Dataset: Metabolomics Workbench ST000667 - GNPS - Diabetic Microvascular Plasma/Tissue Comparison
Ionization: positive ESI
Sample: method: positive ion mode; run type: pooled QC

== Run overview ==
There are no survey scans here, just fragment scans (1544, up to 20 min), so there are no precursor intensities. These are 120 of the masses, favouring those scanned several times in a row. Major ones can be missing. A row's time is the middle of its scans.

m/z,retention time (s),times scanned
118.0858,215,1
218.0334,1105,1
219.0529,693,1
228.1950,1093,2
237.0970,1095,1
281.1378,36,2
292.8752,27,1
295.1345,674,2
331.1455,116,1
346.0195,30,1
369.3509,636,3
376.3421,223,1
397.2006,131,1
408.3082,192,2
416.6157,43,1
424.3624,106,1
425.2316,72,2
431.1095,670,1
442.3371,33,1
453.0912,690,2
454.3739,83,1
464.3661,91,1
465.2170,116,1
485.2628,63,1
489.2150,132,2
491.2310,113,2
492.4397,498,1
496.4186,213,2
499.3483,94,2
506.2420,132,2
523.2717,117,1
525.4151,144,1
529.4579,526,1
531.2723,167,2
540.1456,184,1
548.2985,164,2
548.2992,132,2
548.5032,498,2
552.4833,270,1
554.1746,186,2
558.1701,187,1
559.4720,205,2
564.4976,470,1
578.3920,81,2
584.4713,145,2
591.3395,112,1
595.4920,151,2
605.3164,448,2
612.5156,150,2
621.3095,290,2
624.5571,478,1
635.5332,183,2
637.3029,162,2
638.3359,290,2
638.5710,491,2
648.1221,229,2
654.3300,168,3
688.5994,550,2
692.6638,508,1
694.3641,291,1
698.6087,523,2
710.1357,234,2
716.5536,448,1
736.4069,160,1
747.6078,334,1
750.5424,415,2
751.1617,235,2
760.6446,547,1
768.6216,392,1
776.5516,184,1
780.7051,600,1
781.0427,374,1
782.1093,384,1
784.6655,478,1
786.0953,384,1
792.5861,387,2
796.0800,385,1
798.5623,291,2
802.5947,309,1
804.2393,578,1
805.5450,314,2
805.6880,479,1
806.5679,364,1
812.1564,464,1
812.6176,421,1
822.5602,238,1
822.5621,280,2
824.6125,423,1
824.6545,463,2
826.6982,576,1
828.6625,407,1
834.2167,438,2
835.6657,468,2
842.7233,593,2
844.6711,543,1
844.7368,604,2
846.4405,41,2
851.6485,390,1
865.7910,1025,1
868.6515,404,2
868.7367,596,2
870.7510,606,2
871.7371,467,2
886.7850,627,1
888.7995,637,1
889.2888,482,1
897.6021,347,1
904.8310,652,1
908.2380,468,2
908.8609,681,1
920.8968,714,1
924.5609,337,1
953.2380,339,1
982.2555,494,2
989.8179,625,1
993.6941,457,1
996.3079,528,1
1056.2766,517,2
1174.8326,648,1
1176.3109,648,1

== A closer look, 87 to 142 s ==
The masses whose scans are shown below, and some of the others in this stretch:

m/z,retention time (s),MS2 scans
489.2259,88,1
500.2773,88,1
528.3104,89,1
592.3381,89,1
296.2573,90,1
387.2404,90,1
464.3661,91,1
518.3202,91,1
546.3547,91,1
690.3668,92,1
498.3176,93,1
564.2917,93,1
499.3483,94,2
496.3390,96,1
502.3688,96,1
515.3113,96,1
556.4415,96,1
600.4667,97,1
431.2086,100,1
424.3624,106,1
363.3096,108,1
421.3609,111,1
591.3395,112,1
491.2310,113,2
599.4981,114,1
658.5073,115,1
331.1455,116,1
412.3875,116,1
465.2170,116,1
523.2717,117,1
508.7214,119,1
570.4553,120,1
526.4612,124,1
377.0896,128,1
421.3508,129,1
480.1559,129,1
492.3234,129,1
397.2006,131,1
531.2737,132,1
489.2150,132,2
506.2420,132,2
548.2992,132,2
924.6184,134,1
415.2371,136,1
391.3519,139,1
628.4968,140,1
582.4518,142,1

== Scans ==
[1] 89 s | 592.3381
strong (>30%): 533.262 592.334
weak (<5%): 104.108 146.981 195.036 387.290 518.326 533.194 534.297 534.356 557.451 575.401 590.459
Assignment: Likely the lipid LPC 22:5 (C30H52NO7P, [M+Na]+).
Peak formulas, by exact mass: 104.108 C5H14NO+; 533.262 C27H43NaO7P+; 592.334 precursor

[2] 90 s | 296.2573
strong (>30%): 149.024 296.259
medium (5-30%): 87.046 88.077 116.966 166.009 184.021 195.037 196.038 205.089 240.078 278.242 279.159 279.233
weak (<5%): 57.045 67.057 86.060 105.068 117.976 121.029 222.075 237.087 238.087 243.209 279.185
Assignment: Losses from the precursor: NH3 to 279.233. Small ions: 88.077 C4H10NO+.

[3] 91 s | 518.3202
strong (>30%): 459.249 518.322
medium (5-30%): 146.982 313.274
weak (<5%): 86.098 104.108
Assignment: Tentatively the lipid LPC 16:0 (C24H50NO7P, [M+Na]+).
Peak formulas, by exact mass: 104.108 C5H14NO+; 146.982 C2H5NaO4P+; 313.274 C19H37O3+; 459.249 C21H41NaO7P+; 518.322 precursor

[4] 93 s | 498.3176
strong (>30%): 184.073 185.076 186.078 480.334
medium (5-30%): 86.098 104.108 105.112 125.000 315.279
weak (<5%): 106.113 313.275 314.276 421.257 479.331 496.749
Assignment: Small ions: 104.108 C5H14NO+, 86.098 C5H12N+. Commonly read as 104.108 (choline), though other structures fit.

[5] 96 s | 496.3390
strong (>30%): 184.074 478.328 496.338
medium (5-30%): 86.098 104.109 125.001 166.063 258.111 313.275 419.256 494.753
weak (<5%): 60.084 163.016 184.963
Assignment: Appears at about the same time as scan 3, and the two masses fit one molecule, C24H50NO7P, as [M+Na]+ there and [M+H]+ here. LPC 16:0, C24H50NO7P, [M+H]+; lysophosphatidylcholine by its class-specific fragments.
Peak formulas, by exact mass: 125.001 C2H6O4P+; 166.063 C5H13NO3P+; 184.074 C5H15NO4P+; 313.275 C19H37O3+; 419.256 C21H40O6P+; 478.328 C24H49NO6P+; 496.338 precursor

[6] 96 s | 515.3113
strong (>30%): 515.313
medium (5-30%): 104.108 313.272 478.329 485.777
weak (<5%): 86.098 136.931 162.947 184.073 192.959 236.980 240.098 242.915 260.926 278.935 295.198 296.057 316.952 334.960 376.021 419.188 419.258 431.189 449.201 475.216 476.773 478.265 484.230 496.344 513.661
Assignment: Small ions: 104.108 C5H14NO+, 86.098 C5H12N+. Commonly read as 104.108 (choline), though other structures fit.

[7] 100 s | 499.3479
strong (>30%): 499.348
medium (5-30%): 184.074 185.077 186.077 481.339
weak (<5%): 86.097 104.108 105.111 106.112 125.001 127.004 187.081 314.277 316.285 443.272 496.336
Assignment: Formula candidates: C23H52N2O7P+, score 0.21. Losses from the precursor: H2O to 481.339. Small ions: 127.004 C5H3O4+, 104.108 C5H14NO+, 86.097 C5H12N+. Commonly read as 104.108 (choline), though other structures fit.

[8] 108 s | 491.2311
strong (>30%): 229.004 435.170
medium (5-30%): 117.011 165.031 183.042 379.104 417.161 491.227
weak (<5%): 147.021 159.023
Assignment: Tentative composition C23H41O7P2+. Class: Benzene and substituted derivatives.
Peak formulas, by exact mass: 165.031 C5H10O4P+; 229.004 C5H11O6P2+; 417.161 C19H31O6P2+; 435.170 C19H33O7P2+

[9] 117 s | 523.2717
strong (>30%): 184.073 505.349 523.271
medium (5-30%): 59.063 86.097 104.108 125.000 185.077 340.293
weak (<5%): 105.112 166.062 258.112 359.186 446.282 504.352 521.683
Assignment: Small ions: 104.108 C5H14NO+, 86.097 C5H12N+. Commonly read as 104.108 (choline), though other structures fit.

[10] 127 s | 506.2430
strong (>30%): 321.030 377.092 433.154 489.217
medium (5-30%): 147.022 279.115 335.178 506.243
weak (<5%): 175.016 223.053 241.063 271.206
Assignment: Likely formula C23H38O7P2 ([M+NH4]+, ion C23H42NO7P2+).
Peak formulas, by exact mass: 147.022 C5H8O3P+; 223.053 C11H12O3P+; 279.115 C15H20O3P+; 321.030 C11H15O7P2+; 335.178 C19H28O3P+; 377.092 C15H23O7P2+; 433.154 C19H31O7P2+; 489.217 C23H39O7P2+; 506.243 precursor
Candidates for C23H38O7P2 [M+NH4]+, with the chance of each: CC(C)(C)c1cc(C(C)(C)C)c(OP2OCC3(CO2)COP(=O)(O)OC3)c(C(C)(C)C)c1 (in silico): 0.18; none of these: 0.82

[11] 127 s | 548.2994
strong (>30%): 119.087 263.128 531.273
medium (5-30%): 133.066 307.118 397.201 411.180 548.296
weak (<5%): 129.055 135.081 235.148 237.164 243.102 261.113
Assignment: Likely formula C33H38O6 ([M+NH4]+, ion C33H42NO6+).
Peak formulas, by exact mass: 119.087 C9H11+; 133.066 C9H9O+; 235.148 C18H19+; 263.128 C15H19O4+; 307.118 C16H19O6+; 397.201 C24H29O5+; 411.180 C24H27O6+; 531.273 C33H39O6+; 548.296 precursor

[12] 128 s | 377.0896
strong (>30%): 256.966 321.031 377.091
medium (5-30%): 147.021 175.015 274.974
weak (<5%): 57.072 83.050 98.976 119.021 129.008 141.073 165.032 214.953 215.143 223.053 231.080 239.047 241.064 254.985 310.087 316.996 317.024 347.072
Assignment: Probably not a sample metabolite as such: iron adduct ion, FeC17H23NO5+.

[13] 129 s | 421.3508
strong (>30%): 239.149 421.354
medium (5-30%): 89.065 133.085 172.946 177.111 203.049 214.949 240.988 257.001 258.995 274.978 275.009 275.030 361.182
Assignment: Tentative composition C23H49O6+.

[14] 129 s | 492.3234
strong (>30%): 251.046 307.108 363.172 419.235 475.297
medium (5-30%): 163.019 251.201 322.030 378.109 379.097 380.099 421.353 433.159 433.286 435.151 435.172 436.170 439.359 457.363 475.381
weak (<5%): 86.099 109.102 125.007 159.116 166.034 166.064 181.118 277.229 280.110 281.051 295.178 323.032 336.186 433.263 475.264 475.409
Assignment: Likely formula C28H43O4P ([M+NH4]+, ion C28H47NO4P+).
Peak formulas, by exact mass: 109.102 C8H13+; 251.046 C12H12O4P+; 307.108 C16H20O4P+; 363.172 C20H28O4P+; 419.235 C24H36O4P+; 433.286 C26H42O3P+; 475.297 C28H44O4P+
Candidates for C28H43O4P [M+NH4]+, with the chance of each: bis(2,4-ditert-butylphenyl) hydrogen phosphate, CC(C)(C)c1ccc(OP(=O)(O)Oc2ccc(C(C)(C)C)cc2C(C)(C)C)c(C(C)(C)C)c1: 0.40; none of these: 0.60

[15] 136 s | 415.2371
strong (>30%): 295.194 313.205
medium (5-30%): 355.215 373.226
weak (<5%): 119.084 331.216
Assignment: Formula candidates: C27H31N2O2+, score 0.56. Top candidate: [M+H]+ of C27H30N2O2. If C27H31N2O2+: fragment formulas: 373.226 C25H29N2O+, 355.215 C25H27N2+.

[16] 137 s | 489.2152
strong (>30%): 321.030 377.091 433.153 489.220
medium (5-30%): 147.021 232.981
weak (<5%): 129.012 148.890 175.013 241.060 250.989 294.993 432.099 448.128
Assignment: Appears at about the same time as scan 10, and the two masses fit one molecule, C23H38O7P2, as [M+NH4]+ there and [M+H]+ here. The ion is then C23H39O7P2+.
Peak formulas, by exact mass: 147.021 C5H8O3P+; 321.030 C11H15O7P2+; 377.091 C15H23O7P2+; 433.153 C19H31O7P2+; 489.220 precursor

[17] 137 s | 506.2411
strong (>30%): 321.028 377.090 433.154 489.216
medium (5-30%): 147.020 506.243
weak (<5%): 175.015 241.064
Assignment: Likely formula C23H38O7P2 ([M+NH4]+, ion C23H42NO7P2+).
Peak formulas, by exact mass: 147.020 C5H8O3P+; 321.028 C11H15O7P2+; 377.090 C15H23O7P2+; 433.154 C19H31O7P2+; 489.216 C23H39O7P2+; 506.243 precursor
Candidates for C23H38O7P2 [M+NH4]+, with the chance of each: CC(C)(C)c1cc(C(C)(C)C)c(OP2OCC3(CO2)COP(=O)(O)OC3)c(C(C)(C)C)c1 (in silico): 0.18; none of these: 0.82

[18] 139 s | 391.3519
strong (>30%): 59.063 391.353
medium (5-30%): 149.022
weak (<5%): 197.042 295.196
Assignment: The ion is C21H47N2O4+. This ion alone may not settle the call.

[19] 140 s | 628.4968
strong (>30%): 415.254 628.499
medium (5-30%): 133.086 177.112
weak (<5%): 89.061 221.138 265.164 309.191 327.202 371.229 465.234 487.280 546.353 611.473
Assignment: Likely formula C32H66O10 ([M+NH4]+, ion C32H70NO10+).
Peak formulas, by exact mass: 89.061 C4H9O2+; 133.086 C6H13O3+; 177.112 C8H17O4+; 221.138 C10H21O5+; 371.229 C16H35O9+; 415.254 C18H39O10+; 611.473 C32H67O10+; 628.499 precursor
Candidates for C32H66O10 [M+NH4]+, with the chance of each: CCCCCCCCCCCCCCOCCOCCOCCOCCOCCOCCOCCOCCOCCO: 0.44; CCCCCCCCCCCCC(C)OCCOCCOCCOCCOCCOCCOCCOCCOCCO (in silico): 0.03; none of these: 0.53

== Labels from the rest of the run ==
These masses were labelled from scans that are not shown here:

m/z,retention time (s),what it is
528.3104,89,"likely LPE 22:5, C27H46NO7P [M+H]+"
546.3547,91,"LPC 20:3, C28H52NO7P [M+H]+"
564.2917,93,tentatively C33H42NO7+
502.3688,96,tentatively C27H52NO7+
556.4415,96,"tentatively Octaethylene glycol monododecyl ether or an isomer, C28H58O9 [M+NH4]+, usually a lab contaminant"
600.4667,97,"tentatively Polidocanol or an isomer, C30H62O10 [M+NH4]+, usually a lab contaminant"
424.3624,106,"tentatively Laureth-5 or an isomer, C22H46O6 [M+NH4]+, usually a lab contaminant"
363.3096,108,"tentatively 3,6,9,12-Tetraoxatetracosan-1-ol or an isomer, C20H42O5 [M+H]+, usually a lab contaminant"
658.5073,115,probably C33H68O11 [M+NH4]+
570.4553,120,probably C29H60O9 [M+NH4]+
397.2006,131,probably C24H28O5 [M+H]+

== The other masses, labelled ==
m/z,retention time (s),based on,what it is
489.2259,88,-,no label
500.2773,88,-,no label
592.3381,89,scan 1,"likely LPC 22:5, C30H52NO7P [M+Na]+"
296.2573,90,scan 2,no label
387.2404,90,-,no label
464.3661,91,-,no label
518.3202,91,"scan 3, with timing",probably [M+Na]+ of the molecule that gives 496.3390 (LPC 16:0)
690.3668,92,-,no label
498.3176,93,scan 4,no label
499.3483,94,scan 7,no label
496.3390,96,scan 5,"LPC 16:0, C24H50NO7P [M+H]+"
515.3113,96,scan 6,no label
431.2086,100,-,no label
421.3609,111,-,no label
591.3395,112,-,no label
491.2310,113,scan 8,tentatively C23H41O7P2+
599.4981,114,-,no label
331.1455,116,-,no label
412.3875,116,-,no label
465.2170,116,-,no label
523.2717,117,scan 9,no label
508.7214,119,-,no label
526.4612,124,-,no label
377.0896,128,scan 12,probably an iron adduct ion
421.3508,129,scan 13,tentatively C23H49O6+
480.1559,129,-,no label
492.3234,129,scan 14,probably C28H43O4P [M+NH4]+
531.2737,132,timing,probably [M+H]+ of the molecule that gives 548.2992 (C33H38O6)
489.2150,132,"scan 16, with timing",probably [M+H]+ of the molecule that gives 506.2420 (C23H38O7P2)
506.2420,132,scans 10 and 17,probably C23H38O7P2 [M+NH4]+
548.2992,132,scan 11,probably C33H38O6 [M+NH4]+
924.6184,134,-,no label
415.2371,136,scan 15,no label
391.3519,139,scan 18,probably C21H47N2O4+
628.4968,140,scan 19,probably C32H66O10 [M+NH4]+
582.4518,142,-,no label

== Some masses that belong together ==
- At 96 s, 2 masses probably come from one molecule, LPC 16:0 (C24H50NO7P): 496.3390 [M+H]+ and 518.3202 [M+Na]+.
- At 132 s, 2 masses probably come from one molecule, C23H38O7P2: 506.2420 [M+NH4]+ and 489.2150 [M+H]+.
- At 132 s, 2 masses probably come from one molecule, C33H38O6: 548.2992 [M+NH4]+ and 531.2737 [M+H]+.